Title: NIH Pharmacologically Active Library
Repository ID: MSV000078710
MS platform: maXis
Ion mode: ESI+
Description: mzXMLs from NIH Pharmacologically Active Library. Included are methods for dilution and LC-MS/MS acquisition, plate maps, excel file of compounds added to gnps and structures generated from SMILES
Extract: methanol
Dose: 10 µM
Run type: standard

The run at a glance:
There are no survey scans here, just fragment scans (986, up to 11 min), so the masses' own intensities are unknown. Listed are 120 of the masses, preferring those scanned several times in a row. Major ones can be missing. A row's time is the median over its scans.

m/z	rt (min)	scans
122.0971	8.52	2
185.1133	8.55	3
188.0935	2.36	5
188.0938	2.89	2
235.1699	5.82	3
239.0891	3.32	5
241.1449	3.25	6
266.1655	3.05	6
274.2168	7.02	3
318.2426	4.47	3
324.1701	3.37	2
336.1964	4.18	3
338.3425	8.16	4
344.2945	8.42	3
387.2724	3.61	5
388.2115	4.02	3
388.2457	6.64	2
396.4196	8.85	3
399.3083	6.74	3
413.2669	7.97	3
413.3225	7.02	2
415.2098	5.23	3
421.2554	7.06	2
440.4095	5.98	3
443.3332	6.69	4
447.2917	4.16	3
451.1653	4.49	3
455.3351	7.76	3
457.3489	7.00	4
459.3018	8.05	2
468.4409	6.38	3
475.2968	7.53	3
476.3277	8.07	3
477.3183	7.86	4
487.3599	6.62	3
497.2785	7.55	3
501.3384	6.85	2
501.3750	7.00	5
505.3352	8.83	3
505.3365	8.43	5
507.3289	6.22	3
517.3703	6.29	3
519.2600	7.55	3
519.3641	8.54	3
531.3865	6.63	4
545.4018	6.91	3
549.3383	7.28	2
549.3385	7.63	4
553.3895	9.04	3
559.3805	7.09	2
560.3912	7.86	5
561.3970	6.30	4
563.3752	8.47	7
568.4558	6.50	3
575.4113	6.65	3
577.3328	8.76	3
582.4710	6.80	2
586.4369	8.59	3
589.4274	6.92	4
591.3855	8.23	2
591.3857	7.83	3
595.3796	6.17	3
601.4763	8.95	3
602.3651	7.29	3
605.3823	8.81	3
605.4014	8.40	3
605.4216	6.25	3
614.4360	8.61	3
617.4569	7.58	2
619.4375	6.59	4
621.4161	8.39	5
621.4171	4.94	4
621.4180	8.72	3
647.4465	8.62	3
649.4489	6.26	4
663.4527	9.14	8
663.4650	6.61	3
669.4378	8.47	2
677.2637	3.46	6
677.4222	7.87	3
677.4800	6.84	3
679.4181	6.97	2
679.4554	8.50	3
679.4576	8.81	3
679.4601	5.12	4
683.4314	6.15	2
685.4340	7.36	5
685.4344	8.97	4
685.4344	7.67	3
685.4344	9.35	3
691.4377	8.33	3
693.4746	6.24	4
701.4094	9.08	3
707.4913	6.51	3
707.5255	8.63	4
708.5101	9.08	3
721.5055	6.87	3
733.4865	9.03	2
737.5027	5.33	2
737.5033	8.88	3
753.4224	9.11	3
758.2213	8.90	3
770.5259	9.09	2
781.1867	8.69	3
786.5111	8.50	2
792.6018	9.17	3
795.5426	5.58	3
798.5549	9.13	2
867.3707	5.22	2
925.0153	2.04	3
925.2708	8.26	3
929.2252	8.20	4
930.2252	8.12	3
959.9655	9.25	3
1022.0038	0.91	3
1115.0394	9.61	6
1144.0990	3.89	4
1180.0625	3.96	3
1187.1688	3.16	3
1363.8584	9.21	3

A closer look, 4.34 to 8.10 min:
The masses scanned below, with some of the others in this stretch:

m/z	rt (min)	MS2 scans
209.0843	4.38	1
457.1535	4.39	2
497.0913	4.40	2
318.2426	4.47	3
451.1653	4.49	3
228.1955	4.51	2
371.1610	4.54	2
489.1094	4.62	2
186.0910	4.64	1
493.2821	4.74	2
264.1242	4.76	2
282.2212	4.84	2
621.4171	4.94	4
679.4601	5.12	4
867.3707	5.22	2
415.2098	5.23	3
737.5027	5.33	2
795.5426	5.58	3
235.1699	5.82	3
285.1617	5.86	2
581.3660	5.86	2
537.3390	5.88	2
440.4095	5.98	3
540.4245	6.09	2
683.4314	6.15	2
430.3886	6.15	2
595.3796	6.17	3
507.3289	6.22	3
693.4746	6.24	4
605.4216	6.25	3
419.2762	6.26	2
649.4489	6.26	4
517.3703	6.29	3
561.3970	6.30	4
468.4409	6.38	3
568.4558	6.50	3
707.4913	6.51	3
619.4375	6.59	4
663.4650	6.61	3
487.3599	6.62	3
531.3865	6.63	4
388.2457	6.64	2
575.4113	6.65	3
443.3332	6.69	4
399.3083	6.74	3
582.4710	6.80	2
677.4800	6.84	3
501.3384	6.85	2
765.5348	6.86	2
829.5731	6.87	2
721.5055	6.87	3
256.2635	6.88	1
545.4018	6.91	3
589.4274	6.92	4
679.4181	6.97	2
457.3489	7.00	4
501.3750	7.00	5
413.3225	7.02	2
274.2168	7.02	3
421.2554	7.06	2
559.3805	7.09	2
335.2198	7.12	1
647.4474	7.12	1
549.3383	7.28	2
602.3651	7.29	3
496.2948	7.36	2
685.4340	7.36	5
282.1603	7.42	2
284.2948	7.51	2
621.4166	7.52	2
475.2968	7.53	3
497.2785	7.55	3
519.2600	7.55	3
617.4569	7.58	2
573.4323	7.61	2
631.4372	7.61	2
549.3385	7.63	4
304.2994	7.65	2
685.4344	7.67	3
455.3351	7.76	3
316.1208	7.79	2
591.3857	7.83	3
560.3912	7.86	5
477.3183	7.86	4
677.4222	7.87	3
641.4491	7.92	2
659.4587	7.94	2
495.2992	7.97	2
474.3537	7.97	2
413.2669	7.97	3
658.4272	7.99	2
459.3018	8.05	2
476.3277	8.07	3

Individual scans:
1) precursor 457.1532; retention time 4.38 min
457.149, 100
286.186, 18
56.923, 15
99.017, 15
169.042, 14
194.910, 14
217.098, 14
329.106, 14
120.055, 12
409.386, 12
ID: The ion is C23H25F3N2NaOS+. Another ion of the same compound would help confirm this.

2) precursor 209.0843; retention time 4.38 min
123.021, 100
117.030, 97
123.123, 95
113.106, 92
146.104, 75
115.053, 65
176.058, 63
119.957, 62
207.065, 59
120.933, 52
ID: Tentative composition C11H14ClN2+. May be an in-source fragment. Much of the strong signal is not assigned to this ion.

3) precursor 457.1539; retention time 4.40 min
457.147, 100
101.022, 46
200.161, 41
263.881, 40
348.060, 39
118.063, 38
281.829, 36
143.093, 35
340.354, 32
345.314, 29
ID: Tentatively Flupenthixol, OCCN1CCN(CCC=C2c3ccccc3Sc3ccc(C(F)(F)F)cc32)CC1 (C23H25F3N2OS, [M+Na]+). Another ion of the same compound would help confirm this.
Annotated peaks:
  101.022 = C2H4F3O+
  143.093 = C5H13FN2Na+
  348.060 = C16H14F3NNaOS+
  457.147 = precursor

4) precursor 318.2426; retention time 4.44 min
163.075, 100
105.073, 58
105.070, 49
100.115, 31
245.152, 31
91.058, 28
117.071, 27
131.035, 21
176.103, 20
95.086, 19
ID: [M+H]+ of C20H31NO2: drofenine, CCN(CC)CCOC(=O)C(c1ccccc1)C1CCCCC1. Much of the strong signal is not assigned to this ion.

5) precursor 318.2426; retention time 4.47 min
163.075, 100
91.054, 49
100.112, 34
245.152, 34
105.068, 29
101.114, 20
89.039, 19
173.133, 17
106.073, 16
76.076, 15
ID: [M+H]+ of C20H31NO2: drofenine, CCN(CC)CCOC(=O)C(c1ccccc1)C1CCCCC1.
Annotated peaks:
  76.076 = C3H10NO+
  89.039 = C7H5+
  91.054 = C7H7+ benzyl/tropylium
  100.112 = C6H14N+ (piece *CCN(CC)CC)
  105.068 = C8H9+
  163.075 = C10H11O2+
  173.133 = C13H17+ (piece *C(c1ccccc1)C1CCCCC1)
  245.152 = C16H21O2+ (piece *CCOC(=O)C(c1ccccc1)C1CCCCC1)
Candidates for C20H31NO2 [M+H]+, with the chance of each:
  drofenine, CCN(CC)CCOC(=O)C(c1ccccc1)C1CCCCC1: 1.00
  something else: 0.00

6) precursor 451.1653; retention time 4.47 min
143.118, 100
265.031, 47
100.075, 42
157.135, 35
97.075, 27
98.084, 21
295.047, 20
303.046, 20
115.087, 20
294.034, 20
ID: Tentative composition C23H26F3N2O2S+.
Annotated peaks:
  97.075 = C5H9N2+
  100.075 = C5H10NO+
  115.087 = C5H11N2O+
  143.118 = C7H15N2O+
  265.031 = C14H8F3S+
  303.046 = C17H10F3S+

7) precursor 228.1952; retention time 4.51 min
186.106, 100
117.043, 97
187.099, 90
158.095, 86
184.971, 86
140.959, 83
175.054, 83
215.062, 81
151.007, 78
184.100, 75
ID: Tentative composition C13H26NO2+. A better scan would help confirm this. Much of the strong signal is not assigned to this ion.

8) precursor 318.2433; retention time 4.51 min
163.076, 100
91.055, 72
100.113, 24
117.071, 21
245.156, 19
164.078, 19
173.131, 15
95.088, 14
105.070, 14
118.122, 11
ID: Ion C20H32NO2+, likely [M+H]+ of C20H31NO2; structure open.
Annotated peaks:
  91.055 = C7H7+
  100.113 = C6H14N+
  105.070 = C8H9+
  117.071 = C9H9+
  118.122 = C6H16NO+
  163.076 = C10H11O2+
  173.131 = C13H17+
Candidates for C20H31NO2 [M+H]+, with the chance of each:
  drofenine, CCN(CC)CCOC(=O)C(c1ccccc1)C1CCCCC1: 0.33
  something else: 0.67

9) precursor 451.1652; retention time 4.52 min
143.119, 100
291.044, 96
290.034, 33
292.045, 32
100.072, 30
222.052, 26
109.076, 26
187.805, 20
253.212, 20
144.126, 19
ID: Tentative composition C23H26F3N2O2S+.
Annotated peaks:
  143.119 = C7H15N2O+
  291.044 = C16H10F3S+

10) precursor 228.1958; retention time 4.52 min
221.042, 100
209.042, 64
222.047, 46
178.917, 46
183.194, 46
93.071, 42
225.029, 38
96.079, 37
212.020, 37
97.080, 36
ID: Tentative composition C13H26NO2+. A better scan would help confirm this. Much of the strong signal is not assigned to this ion.

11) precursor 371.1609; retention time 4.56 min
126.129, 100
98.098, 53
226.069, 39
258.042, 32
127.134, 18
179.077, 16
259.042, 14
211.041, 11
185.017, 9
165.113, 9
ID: Tentative composition C21H27N2S2+.
Annotated peaks:
  98.098 = C6H12N+
  126.129 = C8H16N+
  258.042 = C14H12NS2+

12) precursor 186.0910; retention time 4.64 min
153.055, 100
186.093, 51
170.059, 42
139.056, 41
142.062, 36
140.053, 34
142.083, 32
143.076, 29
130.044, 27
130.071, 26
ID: Tentative composition C12H12NO+. Much of the strong signal is not assigned to this ion.

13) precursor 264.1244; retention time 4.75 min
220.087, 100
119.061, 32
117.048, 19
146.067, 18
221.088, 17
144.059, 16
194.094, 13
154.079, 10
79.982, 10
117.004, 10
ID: Tentative composition C15H14N5+.
Annotated peaks:
  119.061 = C7H7N2+
  220.087 = C14H10N3+

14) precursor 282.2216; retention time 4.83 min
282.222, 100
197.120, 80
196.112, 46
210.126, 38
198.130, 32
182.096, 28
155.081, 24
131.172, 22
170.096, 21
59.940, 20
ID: Tentative composition C20H28N+.

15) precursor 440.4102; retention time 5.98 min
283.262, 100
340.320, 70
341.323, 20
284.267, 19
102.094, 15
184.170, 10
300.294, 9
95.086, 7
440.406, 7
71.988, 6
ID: Ion C27H54NO3+, likely [M+H]+ of C27H53NO3; structure open.
Annotated peaks:
  95.086 = C7H11+
  184.170 = C11H22NO+
  283.262 = C18H35O2+
  340.320 = C21H42NO2+
  440.406 = precursor
Candidates for C27H53NO3 [M+H]+, with the chance of each:
  CCCCCCCCCCCCCCCC(=O)OCCN1C(C)(C)CC(O)CC1(C)C (in silico): 0.21
  something else: 0.79

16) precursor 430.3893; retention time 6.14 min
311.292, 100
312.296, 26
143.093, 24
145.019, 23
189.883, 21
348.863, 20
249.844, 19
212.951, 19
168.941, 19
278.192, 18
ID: Tentative composition C25H52NO4+. Much of the strong signal is not assigned to this ion.

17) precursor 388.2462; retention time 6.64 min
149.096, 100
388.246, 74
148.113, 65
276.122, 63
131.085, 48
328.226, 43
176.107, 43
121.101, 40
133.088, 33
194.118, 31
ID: The ion is C21H35NNaO4+. Another ion of the same compound would help confirm this.
Annotated peaks:
  121.101 = C9H13+
  131.085 = C10H11+
  148.113 = C10H14N+
  149.096 = C10H13O+
  176.107 = C11H14NO+
  194.118 = C11H16NO2+
  276.122 = C13H19NNaO4+
  388.246 = precursor

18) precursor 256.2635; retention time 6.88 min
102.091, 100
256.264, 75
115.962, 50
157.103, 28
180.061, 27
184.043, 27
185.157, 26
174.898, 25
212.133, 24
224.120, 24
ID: Tentative composition C16H34NO+. Much of the strong signal is not assigned to this ion.

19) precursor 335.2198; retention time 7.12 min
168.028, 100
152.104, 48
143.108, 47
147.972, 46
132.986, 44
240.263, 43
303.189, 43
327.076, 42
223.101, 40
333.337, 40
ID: The ion is C18H32NaO4+. Another ion of the same compound would help confirm this. Much of the strong signal is not assigned to this ion.

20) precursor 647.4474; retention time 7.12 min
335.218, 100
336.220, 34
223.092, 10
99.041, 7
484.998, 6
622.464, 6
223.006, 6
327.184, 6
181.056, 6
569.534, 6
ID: Tentative composition C36H64NaO8+. The call may need more than this one scan.
Annotated peaks:
  99.041 = C3H8NaO2+
  223.092 = C10H16NaO4+

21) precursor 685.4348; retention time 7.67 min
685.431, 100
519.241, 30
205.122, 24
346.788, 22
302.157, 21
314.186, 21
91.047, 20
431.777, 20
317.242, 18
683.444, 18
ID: The ion is C42H63NaO4P+. Another ion of the same compound would help confirm this.

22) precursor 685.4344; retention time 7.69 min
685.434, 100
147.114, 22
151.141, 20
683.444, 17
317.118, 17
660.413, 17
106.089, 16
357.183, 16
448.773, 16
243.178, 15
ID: Tentative composition C42H63NaO4P+. Another ion of the same compound would help confirm this.

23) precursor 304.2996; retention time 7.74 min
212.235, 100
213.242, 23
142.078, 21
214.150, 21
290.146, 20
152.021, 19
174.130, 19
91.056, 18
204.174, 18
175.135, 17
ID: The ion is C21H38N+.

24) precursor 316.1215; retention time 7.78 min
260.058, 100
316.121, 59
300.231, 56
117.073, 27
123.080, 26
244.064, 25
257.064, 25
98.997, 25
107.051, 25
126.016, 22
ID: Tentatively Bumetrizole, Cc1cc(-n2nc3ccc(Cl)cc3n2)c(O)c(C(C)(C)C)c1 (C17H18ClN3O, [M+H]+).

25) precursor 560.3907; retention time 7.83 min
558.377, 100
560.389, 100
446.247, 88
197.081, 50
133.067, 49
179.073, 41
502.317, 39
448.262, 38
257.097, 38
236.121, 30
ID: Tentative composition C31H55NNaO6+. A better scan would help confirm this.

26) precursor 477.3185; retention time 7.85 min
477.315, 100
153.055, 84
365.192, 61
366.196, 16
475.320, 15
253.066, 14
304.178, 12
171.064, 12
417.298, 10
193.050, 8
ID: Ion C26H46NaO6+, likely [M+Na]+ of C26H46O6; structure open. A better scan would help confirm this.
Annotated peaks:
  153.055 = C8H9O3+
  193.050 = C10H9O4+
  365.192 = C18H30NaO6+
  477.315 = precursor

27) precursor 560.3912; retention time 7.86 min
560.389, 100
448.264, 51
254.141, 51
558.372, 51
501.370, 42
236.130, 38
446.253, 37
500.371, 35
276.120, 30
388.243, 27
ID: Ion C31H55NNaO6+, likely [M+Na]+ of C31H55NO6; structure open. A better scan would help confirm this.
Annotated peaks:
  236.130 = C13H18NO3+
  388.243 = C21H35NNaO4+
  446.253 = C23H37NNaO6+
  448.264 = C23H39NNaO6+
  560.389 = precursor

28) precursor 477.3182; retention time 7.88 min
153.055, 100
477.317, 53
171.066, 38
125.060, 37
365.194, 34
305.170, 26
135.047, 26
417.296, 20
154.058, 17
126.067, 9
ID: Ion C26H46NaO6+, likely [M+Na]+ of C26H46O6; structure open.
Annotated peaks:
  125.060 = C7H9O2+
  153.055 = C8H9O3+
  171.066 = C8H11O4+
  305.170 = C16H26NaO4+
  365.194 = C18H30NaO6+
  417.296 = C24H42NaO4+
  477.317 = precursor
Candidates for C26H46O6 [M+Na]+, with the chance of each:
  CCCCC(CC)COC(=O)C1CCC(OC(C)=O)CC1C(=O)OCC(CC)CCCC (in silico): 0.06
  CCCCC(CC)COC(=O)C1CC(OC(C)=O)CC(C(=O)OCC(CC)CCCC)C1 (in silico): 0.04
  something else: 0.90

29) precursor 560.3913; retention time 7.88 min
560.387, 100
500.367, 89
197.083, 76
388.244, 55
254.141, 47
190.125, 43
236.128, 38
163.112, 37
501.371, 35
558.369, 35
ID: Ion C31H55NNaO6+, likely [M+Na]+ of C31H55NO6; structure open. A better scan would help confirm this.
Annotated peaks:
  163.112 = C11H15O+
  236.128 = C13H18NO3+
  254.141 = C13H20NO4+
  388.244 = C21H35NNaO4+
  500.367 = C29H51NNaO4+
  560.387 = precursor

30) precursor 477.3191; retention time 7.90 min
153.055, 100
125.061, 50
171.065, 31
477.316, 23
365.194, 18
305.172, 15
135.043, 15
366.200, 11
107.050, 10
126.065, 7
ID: Ion C26H46NaO6+, likely [M+Na]+ of C26H46O6; structure open.
Annotated peaks:
  107.050 = C7H7O+
  125.061 = C7H9O2+
  153.055 = C8H9O3+
  171.065 = C8H11O4+
  305.172 = C16H26NaO4+
  365.194 = C18H30NaO6+
  477.316 = precursor
Candidates for C26H46O6 [M+Na]+, with the chance of each:
  CCCCC(CC)COC(=O)C1CCC(OC(C)=O)CC1C(=O)OCC(CC)CCCC (in silico): 0.06
  CCCCC(CC)COC(=O)C1CC(OC(C)=O)CC(C(=O)OCC(CC)CCCC)C1 (in silico): 0.04
  something else: 0.90

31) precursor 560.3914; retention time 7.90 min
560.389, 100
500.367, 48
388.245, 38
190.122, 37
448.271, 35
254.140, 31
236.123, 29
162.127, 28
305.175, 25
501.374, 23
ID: Ion C31H55NNaO6+, likely [M+Na]+ of C31H55NO6; structure open. A better scan would help confirm this.
Annotated peaks:
  190.122 = C12H16NO+
  236.123 = C11H19NNaO3+
  254.140 = C13H20NO4+
  388.245 = C21H35NNaO4+
  448.271 = C23H39NNaO6+
  500.367 = C29H51NNaO4+
  560.389 = precursor

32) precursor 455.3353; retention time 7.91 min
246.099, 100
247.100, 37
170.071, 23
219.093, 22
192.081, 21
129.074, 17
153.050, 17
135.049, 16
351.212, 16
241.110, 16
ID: Tentative composition C26H47O6+. Another ion of the same compound would help confirm this. Much of the strong signal is not assigned to this ion.

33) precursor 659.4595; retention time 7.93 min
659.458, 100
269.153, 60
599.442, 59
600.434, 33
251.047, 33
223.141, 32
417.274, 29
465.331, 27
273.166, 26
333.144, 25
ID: Ion C36H64N2NaO7+, likely [M+Na]+ of C36H64N2O7; structure open. A better scan would help confirm this.

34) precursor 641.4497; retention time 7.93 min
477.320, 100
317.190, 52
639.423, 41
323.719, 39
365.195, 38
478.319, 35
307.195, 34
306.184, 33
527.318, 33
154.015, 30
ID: Tentative composition C36H62N2NaO6+. Another ion of the same compound would help confirm this.

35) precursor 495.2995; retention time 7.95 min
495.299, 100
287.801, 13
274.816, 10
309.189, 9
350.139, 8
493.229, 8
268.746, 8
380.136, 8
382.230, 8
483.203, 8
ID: Tentative composition C29H45NaO3P+. Another ion of the same compound would help confirm this.

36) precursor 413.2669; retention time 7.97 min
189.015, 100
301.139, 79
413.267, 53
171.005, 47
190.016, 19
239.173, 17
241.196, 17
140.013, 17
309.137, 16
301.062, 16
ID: [M+Na]+ of C24H38O4; a weak lead is Diisooctyl phthalate, CC(C)CCCCCOC(=O)c1ccccc1C(=O)OCCCCCC(C)C or something close to it. Much of the strong signal is not assigned to this ion.

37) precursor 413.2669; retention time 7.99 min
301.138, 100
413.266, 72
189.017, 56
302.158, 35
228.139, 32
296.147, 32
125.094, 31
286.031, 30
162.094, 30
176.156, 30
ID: Tentative composition C24H38NaO4+. Much of the strong signal is not assigned to this ion.

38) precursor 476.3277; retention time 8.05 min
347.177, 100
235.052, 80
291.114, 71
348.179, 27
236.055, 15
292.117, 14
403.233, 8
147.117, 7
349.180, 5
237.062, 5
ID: Tentatively bis(2,4-ditert-butylphenyl) hydrogen phosphite, CC(C)(C)c1ccc(OP(O)Oc2ccc(C(C)(C)C)cc2C(C)(C)C)c(C(C)(C)C)c1 (C28H43O3P, [M+NH4]+).
Annotated peaks:
  147.117 = C11H15+
  291.114 = C16H20O3P+
  347.177 = C20H28O3P+
Candidates for C28H43O3P [M+NH4]+, with the chance of each:
  bis(2,4-ditert-butylphenyl) hydrogen phosphite, CC(C)(C)c1ccc(OP(O)Oc2ccc(C(C)(C)C)cc2C(C)(C)C)c(C(C)(C)C)c1: 0.56
  something else: 0.44

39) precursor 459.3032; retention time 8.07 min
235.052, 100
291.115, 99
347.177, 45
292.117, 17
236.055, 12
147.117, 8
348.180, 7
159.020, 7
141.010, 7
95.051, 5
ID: Comes out with scan 38, and the two masses fit one molecule, C28H43O3P, as [M+NH4]+ there and [M+H]+ here. The ion is then C28H44O3P+.
Annotated peaks:
  147.117 = C11H15+
  159.020 = C6H8O3P+
  291.115 = C16H20O3P+
  347.177 = C20H28O3P+
Candidates for C28H43O3P [M+H]+, with the chance of each:
  bis(2,4-ditert-butylphenyl) hydrogen phosphite, CC(C)(C)c1ccc(OP(O)Oc2ccc(C(C)(C)C)cc2C(C)(C)C)c(C(C)(C)C)c1: 0.49
  bis(3,5-ditert-butylphenyl) hydrogen phosphite, CC(C)(C)c1cc(OP(O)Oc2cc(C(C)(C)C)cc(C(C)(C)C)c2)cc(C(C)(C)C)c1: 0.03
  bis(3,4-ditert-butylphenyl) hydrogen phosphite, CC(C)(C)c1ccc(OP(O)Oc2ccc(C(C)(C)C)c(C(C)(C)C)c2)cc1C(C)(C)C: 0.03
  something else: 0.45

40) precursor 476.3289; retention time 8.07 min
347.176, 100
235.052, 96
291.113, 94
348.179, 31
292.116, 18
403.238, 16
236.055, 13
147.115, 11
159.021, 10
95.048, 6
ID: Ion C28H47NO3P+, likely [M+NH4]+ of C28H43O3P; structure open. Class: Benzene and substituted derivatives.
Annotated peaks:
  147.115 = C11H15+
  291.113 = C16H20O3P+
  347.176 = C20H28O3P+
  403.238 = C24H36O3P+
Candidates for C28H43O3P [M+NH4]+, with the chance of each:
  bis(2,4-ditert-butylphenyl) hydrogen phosphite, CC(C)(C)c1ccc(OP(O)Oc2ccc(C(C)(C)C)cc2C(C)(C)C)c(C(C)(C)C)c1: 0.41
  something else: 0.59

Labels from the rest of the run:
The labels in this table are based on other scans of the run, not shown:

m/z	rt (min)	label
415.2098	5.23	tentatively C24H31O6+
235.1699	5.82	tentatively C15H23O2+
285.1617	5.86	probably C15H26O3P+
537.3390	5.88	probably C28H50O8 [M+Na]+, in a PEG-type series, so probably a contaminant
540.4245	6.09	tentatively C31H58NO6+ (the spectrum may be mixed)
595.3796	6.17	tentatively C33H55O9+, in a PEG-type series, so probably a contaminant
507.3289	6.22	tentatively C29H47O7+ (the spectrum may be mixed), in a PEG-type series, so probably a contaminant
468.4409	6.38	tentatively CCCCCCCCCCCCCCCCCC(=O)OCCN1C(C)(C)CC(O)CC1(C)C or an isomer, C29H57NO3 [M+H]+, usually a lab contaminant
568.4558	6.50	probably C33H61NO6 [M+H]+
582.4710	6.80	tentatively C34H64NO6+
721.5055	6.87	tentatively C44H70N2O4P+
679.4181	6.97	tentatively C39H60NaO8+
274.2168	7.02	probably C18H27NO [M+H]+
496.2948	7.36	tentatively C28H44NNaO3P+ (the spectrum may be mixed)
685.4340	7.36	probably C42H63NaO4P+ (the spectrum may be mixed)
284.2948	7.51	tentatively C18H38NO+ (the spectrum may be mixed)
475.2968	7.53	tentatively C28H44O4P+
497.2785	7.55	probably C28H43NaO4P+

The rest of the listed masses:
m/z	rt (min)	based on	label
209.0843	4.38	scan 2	tentatively C11H14ClN2+ (the spectrum may be mixed)
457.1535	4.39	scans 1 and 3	tentatively Flupenthixol, C23H25F3N2OS [M+Na]+
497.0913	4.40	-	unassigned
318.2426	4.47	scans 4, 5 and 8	likely drofenine, C20H31NO2 [M+H]+ (the spectrum may be mixed)
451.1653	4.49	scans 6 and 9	tentatively C23H26F3N2O2S+
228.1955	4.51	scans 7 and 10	tentatively C13H26NO2+ (the spectrum may be mixed)
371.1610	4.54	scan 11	tentatively C21H27N2S2+
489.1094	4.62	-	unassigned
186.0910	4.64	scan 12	tentatively C12H12NO+ (the spectrum may be mixed)
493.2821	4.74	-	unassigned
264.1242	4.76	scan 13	tentatively C15H14N5+
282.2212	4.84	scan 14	tentatively C20H28N+
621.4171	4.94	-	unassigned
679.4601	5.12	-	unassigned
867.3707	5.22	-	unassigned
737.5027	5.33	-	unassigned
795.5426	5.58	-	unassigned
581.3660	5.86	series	likely a PEG-type polymer or detergent, in a series 44.026 Da apart in neutral mass
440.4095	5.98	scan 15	probably C27H53NO3 [M+H]+
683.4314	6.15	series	likely a PEG-type polymer or detergent, in a series 44.026 Da apart in neutral mass
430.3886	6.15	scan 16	tentatively C25H52NO4+ (the spectrum may be mixed)
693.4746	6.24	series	likely a PEG-type polymer or detergent, in a series 44.026 Da apart in neutral mass
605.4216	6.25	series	likely a PEG-type polymer or detergent, in a series 44.026 Da apart in neutral mass
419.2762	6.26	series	likely a PEG-type polymer or detergent, in a series 44.026 Da apart in neutral mass
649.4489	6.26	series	likely a PEG-type polymer or detergent, in a series 44.026 Da apart in neutral mass
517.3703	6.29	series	likely a PEG-type polymer or detergent, in a series 44.026 Da apart in neutral mass
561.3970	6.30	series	likely a PEG-type polymer or detergent, in a series 44.026 Da apart in neutral mass
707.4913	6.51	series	likely a PEG-type polymer or detergent, in a series 44.026 Da apart in neutral mass
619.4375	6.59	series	likely a PEG-type polymer or detergent, in a series 44.026 Da apart in neutral mass
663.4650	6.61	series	likely a PEG-type polymer or detergent, in a series 44.026 Da apart in neutral mass
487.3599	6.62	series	likely a PEG-type polymer or detergent, in a series 44.026 Da apart in neutral mass
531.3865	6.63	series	likely a PEG-type polymer or detergent, in a series 44.026 Da apart in neutral mass
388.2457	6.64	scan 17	probably C21H35NNaO4+
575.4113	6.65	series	likely a PEG-type polymer or detergent, in a series 44.026 Da apart in neutral mass
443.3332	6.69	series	likely a PEG-type polymer or detergent, in a series 44.026 Da apart in neutral mass
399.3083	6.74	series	likely a PEG-type polymer or detergent, in a series 44.026 Da apart in neutral mass
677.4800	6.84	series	likely a PEG-type polymer or detergent, in a series 44.026 Da apart in neutral mass
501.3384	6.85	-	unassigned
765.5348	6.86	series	likely a PEG-type polymer or detergent, in a series 44.026 Da apart in neutral mass
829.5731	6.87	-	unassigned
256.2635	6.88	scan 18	tentatively C16H34NO+ (the spectrum may be mixed)
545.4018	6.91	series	likely a PEG-type polymer or detergent, in a series 44.026 Da apart in neutral mass
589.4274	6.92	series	likely a PEG-type polymer or detergent, in a series 44.026 Da apart in neutral mass
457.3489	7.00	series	likely a PEG-type polymer or detergent, in a series 44.026 Da apart in neutral mass
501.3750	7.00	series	likely a PEG-type polymer or detergent, in a series 44.026 Da apart in neutral mass
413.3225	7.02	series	likely a PEG-type polymer or detergent, in a series 44.026 Da apart in neutral mass
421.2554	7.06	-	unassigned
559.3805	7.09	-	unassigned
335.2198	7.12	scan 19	probably C18H32NaO4+ (the spectrum may be mixed)
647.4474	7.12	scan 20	tentatively C36H64NaO8+
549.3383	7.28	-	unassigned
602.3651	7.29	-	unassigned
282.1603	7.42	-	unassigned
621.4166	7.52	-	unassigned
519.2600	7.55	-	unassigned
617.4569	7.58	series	likely a PEG-type polymer or detergent, in a series 44.026 Da apart in neutral mass
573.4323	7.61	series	likely a PEG-type polymer or detergent, in a series 44.026 Da apart in neutral mass
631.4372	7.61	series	likely a PEG-type polymer or detergent, in a series 44.026 Da apart in neutral mass
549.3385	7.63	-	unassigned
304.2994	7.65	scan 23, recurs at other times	probably C21H38N+ (perhaps background, or a peak's tail)
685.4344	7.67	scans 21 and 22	probably C42H63NaO4P+
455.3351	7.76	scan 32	tentatively C26H47O6+ (the spectrum may be mixed), in a PEG-type series, so probably a contaminant
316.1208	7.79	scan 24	tentatively Bumetrizole, C17H18ClN3O [M+H]+, usually a lab contaminant
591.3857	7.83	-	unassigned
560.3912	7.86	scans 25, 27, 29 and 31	probably C31H55NO6 [M+Na]+
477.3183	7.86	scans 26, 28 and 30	probably C26H46O6 [M+Na]+
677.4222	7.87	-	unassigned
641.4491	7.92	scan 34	tentatively C36H62N2NaO6+
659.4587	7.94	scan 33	probably C36H64N2O7 [M+Na]+
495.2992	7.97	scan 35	tentatively C29H45NaO3P+
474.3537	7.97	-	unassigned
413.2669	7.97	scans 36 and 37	tentatively Diisooctyl phthalate or an isomer, C24H38O4 [M+Na]+ (the spectrum may be mixed), usually a lab contaminant
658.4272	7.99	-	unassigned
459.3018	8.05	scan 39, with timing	probably [M+H]+ of the molecule that gives 476.3277 (C28H43O3P), usually a lab contaminant
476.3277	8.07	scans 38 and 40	tentatively bis(2,4-ditert-butylphenyl) hydrogen phosphite, C28H43O3P [M+NH4]+, usually a lab contaminant

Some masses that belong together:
- At 8.07 min, 2 masses probably come from one molecule, tentatively bis(2,4-ditert-butylphenyl) hydrogen phosphite (C28H43O3P), usually a lab contaminant: 476.3277 [M+NH4]+ and 459.3018 [M+H]+.